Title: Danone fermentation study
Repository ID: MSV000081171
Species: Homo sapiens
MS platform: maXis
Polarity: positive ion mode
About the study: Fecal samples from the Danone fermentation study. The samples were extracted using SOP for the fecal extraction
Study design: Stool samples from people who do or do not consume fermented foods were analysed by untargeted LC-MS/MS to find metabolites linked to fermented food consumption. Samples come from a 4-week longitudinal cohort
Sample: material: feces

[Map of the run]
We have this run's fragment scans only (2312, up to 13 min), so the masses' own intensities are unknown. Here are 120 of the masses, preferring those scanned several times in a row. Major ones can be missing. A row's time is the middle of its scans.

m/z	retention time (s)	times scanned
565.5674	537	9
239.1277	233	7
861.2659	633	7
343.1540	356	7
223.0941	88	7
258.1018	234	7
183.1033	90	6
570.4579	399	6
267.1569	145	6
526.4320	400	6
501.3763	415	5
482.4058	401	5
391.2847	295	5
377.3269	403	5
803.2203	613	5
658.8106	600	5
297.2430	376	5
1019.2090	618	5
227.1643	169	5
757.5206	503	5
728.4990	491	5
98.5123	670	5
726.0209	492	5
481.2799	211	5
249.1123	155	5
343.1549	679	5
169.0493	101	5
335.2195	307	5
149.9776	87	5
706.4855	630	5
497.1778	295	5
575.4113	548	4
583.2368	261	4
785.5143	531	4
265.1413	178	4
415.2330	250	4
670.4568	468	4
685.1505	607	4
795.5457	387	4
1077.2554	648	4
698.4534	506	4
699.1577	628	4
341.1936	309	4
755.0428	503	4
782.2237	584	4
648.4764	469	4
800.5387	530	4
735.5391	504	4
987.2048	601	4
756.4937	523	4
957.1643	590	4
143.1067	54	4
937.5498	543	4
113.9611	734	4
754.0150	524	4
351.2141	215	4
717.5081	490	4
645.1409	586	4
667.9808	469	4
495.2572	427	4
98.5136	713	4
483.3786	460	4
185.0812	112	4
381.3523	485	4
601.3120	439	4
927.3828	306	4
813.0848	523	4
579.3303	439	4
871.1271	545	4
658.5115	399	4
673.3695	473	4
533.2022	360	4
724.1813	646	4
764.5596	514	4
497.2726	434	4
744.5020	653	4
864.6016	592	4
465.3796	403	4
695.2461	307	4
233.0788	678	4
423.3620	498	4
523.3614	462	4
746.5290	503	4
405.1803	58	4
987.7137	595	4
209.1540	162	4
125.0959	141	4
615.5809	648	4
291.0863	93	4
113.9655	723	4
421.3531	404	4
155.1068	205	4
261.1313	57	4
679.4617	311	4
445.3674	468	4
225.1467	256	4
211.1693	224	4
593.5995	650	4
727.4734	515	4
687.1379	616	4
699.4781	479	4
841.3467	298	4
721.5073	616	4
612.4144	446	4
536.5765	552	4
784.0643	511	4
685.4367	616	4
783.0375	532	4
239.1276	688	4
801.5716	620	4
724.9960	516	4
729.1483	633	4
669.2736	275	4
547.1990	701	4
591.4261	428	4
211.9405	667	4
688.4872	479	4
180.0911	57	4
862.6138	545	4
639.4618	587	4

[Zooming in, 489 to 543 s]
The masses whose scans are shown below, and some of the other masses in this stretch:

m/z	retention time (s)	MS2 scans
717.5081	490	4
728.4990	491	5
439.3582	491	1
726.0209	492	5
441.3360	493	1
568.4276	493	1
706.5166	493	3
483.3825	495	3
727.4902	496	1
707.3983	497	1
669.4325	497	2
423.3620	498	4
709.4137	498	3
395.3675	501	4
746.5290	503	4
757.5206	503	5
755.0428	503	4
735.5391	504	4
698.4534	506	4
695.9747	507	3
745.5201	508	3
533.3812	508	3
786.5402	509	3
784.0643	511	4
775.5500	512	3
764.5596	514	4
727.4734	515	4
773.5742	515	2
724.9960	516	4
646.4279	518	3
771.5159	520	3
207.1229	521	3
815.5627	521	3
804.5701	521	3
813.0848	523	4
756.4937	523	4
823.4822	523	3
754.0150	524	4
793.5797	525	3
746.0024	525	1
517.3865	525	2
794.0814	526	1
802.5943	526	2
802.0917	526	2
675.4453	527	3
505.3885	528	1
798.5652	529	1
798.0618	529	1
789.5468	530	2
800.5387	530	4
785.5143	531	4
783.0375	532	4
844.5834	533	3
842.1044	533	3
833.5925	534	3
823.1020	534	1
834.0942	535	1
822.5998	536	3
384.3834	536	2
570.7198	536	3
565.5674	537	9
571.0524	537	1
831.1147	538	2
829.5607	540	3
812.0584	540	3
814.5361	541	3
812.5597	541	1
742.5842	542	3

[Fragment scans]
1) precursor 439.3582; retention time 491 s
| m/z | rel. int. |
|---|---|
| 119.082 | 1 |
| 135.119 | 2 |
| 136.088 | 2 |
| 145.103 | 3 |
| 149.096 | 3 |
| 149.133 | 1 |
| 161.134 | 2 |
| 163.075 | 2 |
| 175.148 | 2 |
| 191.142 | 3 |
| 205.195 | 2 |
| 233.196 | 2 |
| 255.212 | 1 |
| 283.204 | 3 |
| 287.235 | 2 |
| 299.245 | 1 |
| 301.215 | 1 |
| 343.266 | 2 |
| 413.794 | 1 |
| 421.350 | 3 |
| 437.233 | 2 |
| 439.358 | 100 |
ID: Best ion formula, uncertain: C30H47O2+.

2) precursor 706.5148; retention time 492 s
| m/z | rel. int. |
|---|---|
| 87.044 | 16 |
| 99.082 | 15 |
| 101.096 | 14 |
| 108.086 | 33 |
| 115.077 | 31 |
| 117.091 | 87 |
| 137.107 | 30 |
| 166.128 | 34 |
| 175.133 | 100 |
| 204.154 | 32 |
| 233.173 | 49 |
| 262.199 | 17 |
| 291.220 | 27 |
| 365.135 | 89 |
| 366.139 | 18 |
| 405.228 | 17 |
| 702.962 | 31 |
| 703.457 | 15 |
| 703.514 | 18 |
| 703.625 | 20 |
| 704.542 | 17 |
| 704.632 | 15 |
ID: Fragments with one fitting formula: 137.107 C8H13N2+, 117.091 C6H13O2+, 101.096 C6H13O+, 87.044 C4H7O2+.

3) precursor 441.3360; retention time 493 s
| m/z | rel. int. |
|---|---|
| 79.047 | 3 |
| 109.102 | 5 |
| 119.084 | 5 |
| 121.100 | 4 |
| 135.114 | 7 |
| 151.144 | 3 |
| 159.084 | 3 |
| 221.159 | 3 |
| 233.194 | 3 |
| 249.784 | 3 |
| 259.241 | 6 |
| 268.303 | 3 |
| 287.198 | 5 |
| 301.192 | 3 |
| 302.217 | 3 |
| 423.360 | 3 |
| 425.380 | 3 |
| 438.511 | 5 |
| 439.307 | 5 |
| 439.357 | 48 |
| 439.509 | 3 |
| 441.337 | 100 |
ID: Best ion formula, uncertain: C29H45O3+. A better scan would help confirm this.

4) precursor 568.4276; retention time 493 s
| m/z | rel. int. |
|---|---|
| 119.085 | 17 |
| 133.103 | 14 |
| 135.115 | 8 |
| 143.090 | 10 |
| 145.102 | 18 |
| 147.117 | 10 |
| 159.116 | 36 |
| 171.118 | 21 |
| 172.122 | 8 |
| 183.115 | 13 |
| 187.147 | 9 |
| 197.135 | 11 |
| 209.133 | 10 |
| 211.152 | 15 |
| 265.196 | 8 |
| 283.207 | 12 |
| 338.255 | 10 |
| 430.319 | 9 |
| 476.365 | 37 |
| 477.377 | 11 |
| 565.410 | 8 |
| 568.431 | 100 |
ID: Fragments with one fitting formula: 159.116 C12H15+, 147.117 C11H15+, 119.085 C9H11+.

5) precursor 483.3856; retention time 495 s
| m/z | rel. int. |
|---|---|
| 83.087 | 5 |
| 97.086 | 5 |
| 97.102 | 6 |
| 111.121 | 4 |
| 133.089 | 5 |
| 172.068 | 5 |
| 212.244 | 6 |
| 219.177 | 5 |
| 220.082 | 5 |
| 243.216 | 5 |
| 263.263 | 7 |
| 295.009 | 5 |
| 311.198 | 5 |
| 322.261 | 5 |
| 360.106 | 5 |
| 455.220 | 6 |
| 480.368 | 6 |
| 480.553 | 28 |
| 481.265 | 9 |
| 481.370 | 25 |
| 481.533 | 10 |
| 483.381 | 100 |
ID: Best ion formula, uncertain: C32H51O3+. A better scan would help confirm this.

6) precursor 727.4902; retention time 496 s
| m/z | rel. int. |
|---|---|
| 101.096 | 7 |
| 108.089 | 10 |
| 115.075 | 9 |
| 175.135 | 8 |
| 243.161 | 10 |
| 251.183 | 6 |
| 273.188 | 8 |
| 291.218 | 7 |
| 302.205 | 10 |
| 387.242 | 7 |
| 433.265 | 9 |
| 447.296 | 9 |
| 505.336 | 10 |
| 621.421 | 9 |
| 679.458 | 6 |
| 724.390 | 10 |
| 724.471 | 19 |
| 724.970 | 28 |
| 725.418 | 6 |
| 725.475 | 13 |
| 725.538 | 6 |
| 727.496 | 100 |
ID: Fragments with one fitting formula: 101.096 C6H13O+.

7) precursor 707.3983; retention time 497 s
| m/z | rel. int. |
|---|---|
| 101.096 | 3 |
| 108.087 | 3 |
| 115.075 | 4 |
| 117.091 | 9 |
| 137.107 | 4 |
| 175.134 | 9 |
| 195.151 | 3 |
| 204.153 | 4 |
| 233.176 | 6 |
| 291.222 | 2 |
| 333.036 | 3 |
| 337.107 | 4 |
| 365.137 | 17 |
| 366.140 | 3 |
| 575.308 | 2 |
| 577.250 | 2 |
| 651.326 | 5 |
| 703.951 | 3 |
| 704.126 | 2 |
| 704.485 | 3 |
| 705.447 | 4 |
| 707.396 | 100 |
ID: Fragments with one fitting formula: 137.107 C8H13N2+, 117.091 C6H13O2+, 115.075 C6H11O2+.

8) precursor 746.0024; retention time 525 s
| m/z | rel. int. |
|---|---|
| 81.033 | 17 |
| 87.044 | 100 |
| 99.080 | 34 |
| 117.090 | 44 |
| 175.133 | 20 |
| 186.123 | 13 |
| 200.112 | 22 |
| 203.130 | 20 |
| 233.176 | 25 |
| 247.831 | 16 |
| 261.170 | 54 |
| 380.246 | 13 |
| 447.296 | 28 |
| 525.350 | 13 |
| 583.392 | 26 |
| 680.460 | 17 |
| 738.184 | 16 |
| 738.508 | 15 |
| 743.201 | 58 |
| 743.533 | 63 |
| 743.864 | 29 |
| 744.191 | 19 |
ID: Fragments with one fitting formula: 99.080 C6H11O+, 87.044 C4H7O2+.

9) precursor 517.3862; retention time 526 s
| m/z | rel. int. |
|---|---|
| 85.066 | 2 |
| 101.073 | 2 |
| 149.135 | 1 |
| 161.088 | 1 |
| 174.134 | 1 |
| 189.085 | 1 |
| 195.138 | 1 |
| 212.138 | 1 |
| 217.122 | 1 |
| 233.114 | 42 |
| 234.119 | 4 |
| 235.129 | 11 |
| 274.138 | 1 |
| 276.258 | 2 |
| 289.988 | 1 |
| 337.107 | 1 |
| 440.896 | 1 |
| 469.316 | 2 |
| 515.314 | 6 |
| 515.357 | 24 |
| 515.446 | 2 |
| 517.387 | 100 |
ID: Best ion formula, uncertain: C30H54NaO5+. Another ion of the same compound would help confirm this. (p = 0.55).
Peaks:
- 233.114 = C12H18NaO3+
- 235.129 = C12H20NaO3+
- 517.387 = C30H54NaO5+ (precursor)

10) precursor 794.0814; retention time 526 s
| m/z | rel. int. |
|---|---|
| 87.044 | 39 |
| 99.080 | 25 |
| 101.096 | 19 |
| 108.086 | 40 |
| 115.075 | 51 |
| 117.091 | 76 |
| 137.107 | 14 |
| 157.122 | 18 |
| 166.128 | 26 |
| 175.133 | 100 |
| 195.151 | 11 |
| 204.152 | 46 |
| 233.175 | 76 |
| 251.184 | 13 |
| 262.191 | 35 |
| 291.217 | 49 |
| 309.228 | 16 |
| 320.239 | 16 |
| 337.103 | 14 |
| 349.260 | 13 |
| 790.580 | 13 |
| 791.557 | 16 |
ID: Fragments with one fitting formula: 137.107 C8H13N2+, 87.044 C4H7O2+.

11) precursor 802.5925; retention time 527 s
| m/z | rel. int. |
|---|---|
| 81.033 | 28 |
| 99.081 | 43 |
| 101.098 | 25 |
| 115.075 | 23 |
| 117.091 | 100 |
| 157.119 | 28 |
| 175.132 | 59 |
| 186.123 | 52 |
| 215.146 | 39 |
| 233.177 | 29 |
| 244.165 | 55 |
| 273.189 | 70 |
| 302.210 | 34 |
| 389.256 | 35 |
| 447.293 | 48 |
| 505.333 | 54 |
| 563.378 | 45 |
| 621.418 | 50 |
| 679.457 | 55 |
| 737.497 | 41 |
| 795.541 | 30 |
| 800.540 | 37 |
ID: Fragments with one fitting formula: 117.091 C6H13O2+, 99.081 C6H11O+.

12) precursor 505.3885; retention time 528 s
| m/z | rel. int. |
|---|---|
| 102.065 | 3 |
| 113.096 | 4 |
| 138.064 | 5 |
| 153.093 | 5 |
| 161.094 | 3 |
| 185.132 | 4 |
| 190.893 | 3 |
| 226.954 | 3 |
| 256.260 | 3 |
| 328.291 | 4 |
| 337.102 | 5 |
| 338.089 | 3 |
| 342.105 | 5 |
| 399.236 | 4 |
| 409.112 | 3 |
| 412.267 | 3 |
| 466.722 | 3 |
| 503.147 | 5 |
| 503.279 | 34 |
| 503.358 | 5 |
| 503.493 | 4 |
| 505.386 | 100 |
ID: Fragments with one fitting formula: 113.096 C7H13O+, 102.065 C3H8N3O+.

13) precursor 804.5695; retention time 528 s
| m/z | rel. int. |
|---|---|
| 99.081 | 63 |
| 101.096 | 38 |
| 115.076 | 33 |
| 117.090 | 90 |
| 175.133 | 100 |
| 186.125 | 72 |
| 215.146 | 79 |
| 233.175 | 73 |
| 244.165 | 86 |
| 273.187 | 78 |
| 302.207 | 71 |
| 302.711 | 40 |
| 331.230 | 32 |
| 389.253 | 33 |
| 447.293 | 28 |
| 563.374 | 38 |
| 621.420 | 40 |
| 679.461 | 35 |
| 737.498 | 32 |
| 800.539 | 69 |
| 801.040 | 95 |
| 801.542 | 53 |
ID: Fragments with one fitting formula: 115.076 C6H11O2+, 101.096 C6H13O+, 99.081 C6H11O+.

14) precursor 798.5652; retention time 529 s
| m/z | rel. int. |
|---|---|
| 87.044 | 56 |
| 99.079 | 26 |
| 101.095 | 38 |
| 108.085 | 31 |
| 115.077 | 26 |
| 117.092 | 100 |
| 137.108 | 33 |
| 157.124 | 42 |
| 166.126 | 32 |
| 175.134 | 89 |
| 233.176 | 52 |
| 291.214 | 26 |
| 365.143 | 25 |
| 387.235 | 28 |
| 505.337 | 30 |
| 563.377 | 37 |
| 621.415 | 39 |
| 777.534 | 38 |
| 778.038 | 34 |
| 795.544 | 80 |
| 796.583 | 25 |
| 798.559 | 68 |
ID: Fragments with one fitting formula: 137.108 C8H13N2+, 87.044 C4H7O2+.

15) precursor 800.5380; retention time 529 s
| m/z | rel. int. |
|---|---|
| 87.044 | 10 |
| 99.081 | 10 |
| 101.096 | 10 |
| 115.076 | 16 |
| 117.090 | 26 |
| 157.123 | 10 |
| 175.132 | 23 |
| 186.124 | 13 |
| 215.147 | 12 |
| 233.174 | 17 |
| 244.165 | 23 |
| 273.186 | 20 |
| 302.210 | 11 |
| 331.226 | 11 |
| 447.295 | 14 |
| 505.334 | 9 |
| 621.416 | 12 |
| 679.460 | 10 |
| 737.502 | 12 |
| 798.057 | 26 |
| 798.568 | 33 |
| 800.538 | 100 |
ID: Best ion formula, uncertain: C43H79NO10P+. A better scan would help confirm this. (p = 0.70).
Peaks:
- 87.044 = C4H7O2+
- 101.096 = C6H13O+
- 115.076 = C6H11O2+
- 117.090 = C6H13O2+
- 157.123 = C9H17O2+
- 175.132 = C9H19O3+
- 233.174 = C12H25O4+
- 273.186 = C18H25O2+
- 302.210 = C19H28NO2+
- 331.226 = C21H31O3+
- 621.416 = C35H60NO6P+•
- 679.460 = C38H66NO7P+•
- 737.502 = C41H72NO8P+•
- 800.538 = C43H79NO10P+ (precursor)

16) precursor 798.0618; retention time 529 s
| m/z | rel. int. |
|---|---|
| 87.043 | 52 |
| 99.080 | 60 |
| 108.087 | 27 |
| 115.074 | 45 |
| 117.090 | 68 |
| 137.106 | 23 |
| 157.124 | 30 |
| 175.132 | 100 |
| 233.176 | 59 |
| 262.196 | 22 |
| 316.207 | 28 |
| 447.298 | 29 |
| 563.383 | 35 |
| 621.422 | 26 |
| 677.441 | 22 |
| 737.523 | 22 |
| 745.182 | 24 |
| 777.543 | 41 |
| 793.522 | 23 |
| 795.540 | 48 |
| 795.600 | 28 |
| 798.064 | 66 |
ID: Fragments with one fitting formula: 137.106 C8H13N2+, 87.043 C4H7O2+.

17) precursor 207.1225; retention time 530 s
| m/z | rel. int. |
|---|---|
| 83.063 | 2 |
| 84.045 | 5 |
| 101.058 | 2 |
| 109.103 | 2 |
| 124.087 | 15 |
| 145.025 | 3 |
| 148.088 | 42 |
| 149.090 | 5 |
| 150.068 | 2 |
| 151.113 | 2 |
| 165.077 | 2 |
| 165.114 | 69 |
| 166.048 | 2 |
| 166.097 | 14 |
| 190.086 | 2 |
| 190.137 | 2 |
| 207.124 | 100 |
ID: C10H15N4O+; most likely C10H14N4O as [M+H]+. No structure assigned. (p = 0.81).
Peaks:
- 124.087 = C6H10N3+ loss of C4H5NO
- 165.114 = C8H13N4+ loss of C2H2O
- 166.097 = C8H12N3O+ loss of C2H3N
- 207.124 = C10H15N4O+ (precursor)

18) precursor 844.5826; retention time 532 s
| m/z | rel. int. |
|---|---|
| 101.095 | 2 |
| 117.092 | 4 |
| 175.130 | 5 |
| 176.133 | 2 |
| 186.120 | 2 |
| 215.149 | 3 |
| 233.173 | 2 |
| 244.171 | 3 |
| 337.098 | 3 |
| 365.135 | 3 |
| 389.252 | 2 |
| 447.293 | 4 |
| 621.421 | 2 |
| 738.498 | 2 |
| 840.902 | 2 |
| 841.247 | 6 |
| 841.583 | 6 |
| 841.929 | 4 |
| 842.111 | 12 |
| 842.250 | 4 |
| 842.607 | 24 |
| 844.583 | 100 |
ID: Fragments with one fitting formula: 117.092 C6H13O2+.

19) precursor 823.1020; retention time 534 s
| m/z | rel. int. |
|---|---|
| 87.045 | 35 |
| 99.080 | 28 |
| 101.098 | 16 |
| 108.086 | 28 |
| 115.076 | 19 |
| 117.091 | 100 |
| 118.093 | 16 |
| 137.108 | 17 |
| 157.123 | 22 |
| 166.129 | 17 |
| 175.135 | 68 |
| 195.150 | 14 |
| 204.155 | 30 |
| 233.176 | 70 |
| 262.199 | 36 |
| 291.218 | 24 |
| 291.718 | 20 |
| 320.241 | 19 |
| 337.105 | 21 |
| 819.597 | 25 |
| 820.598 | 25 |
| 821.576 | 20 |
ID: Fragments with one fitting formula: 157.123 C9H17O2+, 137.108 C8H13N2+, 115.076 C6H11O2+.

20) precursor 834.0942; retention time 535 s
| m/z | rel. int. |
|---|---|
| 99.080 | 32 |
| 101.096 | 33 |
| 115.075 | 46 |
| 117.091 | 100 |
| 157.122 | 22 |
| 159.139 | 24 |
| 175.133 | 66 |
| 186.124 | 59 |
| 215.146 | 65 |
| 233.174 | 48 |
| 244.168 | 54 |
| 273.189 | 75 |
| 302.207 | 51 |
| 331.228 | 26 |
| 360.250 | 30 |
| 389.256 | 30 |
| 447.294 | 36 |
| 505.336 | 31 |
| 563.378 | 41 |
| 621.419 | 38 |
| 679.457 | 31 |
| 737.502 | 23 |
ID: Fragments with one fitting formula: 157.122 C9H17O2+, 117.091 C6H13O2+, 101.096 C6H13O+.

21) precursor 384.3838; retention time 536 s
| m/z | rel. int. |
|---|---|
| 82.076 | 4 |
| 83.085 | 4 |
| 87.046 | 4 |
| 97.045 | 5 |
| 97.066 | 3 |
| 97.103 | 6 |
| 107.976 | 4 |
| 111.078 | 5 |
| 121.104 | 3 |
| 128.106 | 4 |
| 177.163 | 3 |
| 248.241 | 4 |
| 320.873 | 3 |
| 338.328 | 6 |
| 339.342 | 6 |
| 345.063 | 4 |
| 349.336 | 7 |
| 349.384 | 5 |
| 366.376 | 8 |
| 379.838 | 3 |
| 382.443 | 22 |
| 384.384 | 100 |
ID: Best ion formula, uncertain: C24H50NO2+.

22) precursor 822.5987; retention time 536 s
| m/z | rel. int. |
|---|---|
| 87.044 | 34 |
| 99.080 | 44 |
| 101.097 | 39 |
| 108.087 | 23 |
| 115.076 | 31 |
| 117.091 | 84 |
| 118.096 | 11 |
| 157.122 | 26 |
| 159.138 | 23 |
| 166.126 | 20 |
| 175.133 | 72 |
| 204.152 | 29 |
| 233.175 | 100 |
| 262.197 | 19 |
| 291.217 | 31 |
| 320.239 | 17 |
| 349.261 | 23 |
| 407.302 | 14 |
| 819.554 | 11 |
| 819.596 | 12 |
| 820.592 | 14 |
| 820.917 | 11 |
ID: Fragments with one fitting formula: 159.138 C9H19O2+, 117.091 C6H13O2+, 87.044 C4H7O2+.

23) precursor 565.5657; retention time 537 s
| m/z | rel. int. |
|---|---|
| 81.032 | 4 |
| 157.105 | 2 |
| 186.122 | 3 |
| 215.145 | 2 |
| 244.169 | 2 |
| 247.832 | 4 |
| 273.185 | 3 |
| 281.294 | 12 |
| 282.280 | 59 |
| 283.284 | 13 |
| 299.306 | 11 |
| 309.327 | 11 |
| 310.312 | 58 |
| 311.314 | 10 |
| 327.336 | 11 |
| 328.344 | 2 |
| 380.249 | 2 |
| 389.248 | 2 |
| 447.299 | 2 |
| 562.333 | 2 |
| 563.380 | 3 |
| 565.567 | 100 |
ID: Likely N-[2-(hexadecanoylamino)ethyl]octadecanamide, CCCCCCCCCCCCCCCCCC(=O)NCCNC(=O)CCCCCCCCCCCCCCC or a close isomer (C36H72N2O2, [M+H]+). (p = 0.72).
Peaks:
- 281.294 = C18H37N2+
- 282.280 = C18H36NO+
- 299.306 = C18H39N2O+
- 309.327 = C20H41N2+
- 310.312 = C20H40NO+
- 327.336 = C20H43N2O+
- 565.567 = C36H73N2O2+ (precursor)

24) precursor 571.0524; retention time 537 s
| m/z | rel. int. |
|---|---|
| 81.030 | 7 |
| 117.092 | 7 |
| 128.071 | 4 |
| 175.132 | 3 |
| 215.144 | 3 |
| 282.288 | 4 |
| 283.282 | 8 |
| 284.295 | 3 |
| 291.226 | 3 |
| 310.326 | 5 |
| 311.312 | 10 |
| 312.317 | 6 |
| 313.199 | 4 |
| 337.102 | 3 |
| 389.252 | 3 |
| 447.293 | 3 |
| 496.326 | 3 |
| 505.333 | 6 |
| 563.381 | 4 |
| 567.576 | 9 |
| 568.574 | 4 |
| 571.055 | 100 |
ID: Fragments with one fitting formula: 128.071 C6H10NO2+, 117.092 C6H13O2+.

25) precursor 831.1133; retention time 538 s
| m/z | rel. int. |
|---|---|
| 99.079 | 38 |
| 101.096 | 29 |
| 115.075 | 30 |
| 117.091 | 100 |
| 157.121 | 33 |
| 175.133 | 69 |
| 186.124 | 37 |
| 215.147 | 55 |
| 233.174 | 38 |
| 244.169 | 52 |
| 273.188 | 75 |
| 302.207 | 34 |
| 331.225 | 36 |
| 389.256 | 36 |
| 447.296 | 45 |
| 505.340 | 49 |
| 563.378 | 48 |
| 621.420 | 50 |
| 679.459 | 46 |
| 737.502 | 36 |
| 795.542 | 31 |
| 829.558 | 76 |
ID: Fragments with one fitting formula: 117.091 C6H13O2+, 115.075 C6H11O2+, 101.096 C6H13O+.

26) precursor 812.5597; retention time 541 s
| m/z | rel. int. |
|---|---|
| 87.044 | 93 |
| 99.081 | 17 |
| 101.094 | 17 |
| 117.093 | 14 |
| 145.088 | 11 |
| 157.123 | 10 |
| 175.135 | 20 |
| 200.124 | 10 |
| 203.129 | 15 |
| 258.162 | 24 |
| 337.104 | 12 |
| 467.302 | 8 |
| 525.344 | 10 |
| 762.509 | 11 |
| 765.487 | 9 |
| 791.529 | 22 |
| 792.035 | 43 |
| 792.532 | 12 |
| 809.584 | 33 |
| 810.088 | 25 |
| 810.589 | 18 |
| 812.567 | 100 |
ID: Fragments with one fitting formula: 157.123 C9H17O2+, 99.081 C6H11O+, 87.044 C4H7O2+.

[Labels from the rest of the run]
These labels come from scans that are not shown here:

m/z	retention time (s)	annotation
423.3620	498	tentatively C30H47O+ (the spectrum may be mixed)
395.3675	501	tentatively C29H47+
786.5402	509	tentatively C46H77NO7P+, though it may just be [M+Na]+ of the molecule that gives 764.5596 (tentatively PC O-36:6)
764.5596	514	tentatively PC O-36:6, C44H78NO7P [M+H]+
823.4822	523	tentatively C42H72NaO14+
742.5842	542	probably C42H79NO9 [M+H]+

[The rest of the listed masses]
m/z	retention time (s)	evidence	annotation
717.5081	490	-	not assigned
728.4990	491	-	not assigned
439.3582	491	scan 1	tentatively C30H47O2+
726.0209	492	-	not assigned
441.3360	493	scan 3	tentatively C29H45O3+
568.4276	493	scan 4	not assigned
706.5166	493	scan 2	not assigned
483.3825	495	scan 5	tentatively C32H51O3+
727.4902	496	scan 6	not assigned
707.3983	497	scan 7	not assigned
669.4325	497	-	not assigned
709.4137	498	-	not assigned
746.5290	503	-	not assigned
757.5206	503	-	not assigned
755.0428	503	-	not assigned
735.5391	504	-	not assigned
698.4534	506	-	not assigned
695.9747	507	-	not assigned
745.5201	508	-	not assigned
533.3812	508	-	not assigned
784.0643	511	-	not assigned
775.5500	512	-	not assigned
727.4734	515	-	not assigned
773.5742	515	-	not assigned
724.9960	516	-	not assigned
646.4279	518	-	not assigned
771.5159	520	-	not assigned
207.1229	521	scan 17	probably C10H14N4O [M+H]+
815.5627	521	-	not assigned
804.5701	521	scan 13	not assigned
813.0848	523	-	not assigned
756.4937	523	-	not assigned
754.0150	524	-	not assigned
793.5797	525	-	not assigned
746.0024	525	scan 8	not assigned
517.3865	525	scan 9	tentatively C30H54NaO5+
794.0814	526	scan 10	not assigned
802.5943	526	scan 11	not assigned
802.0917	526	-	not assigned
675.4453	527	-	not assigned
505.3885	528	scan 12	not assigned
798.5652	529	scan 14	not assigned
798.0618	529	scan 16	not assigned
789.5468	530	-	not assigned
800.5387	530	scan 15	tentatively C43H79NO10P+
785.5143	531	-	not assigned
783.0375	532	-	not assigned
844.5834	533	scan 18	not assigned
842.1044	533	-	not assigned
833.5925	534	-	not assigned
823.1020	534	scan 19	not assigned
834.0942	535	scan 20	not assigned
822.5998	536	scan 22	not assigned
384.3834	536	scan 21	tentatively C24H50NO2+
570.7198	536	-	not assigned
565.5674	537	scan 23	likely N-[2-(hexadecanoylamino)ethyl]octadecanamide or an isomer, C36H72N2O2 [M+H]+, usually a lab contaminant
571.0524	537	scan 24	not assigned
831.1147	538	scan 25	not assigned
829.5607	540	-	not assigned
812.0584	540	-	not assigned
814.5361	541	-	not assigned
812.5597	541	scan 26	not assigned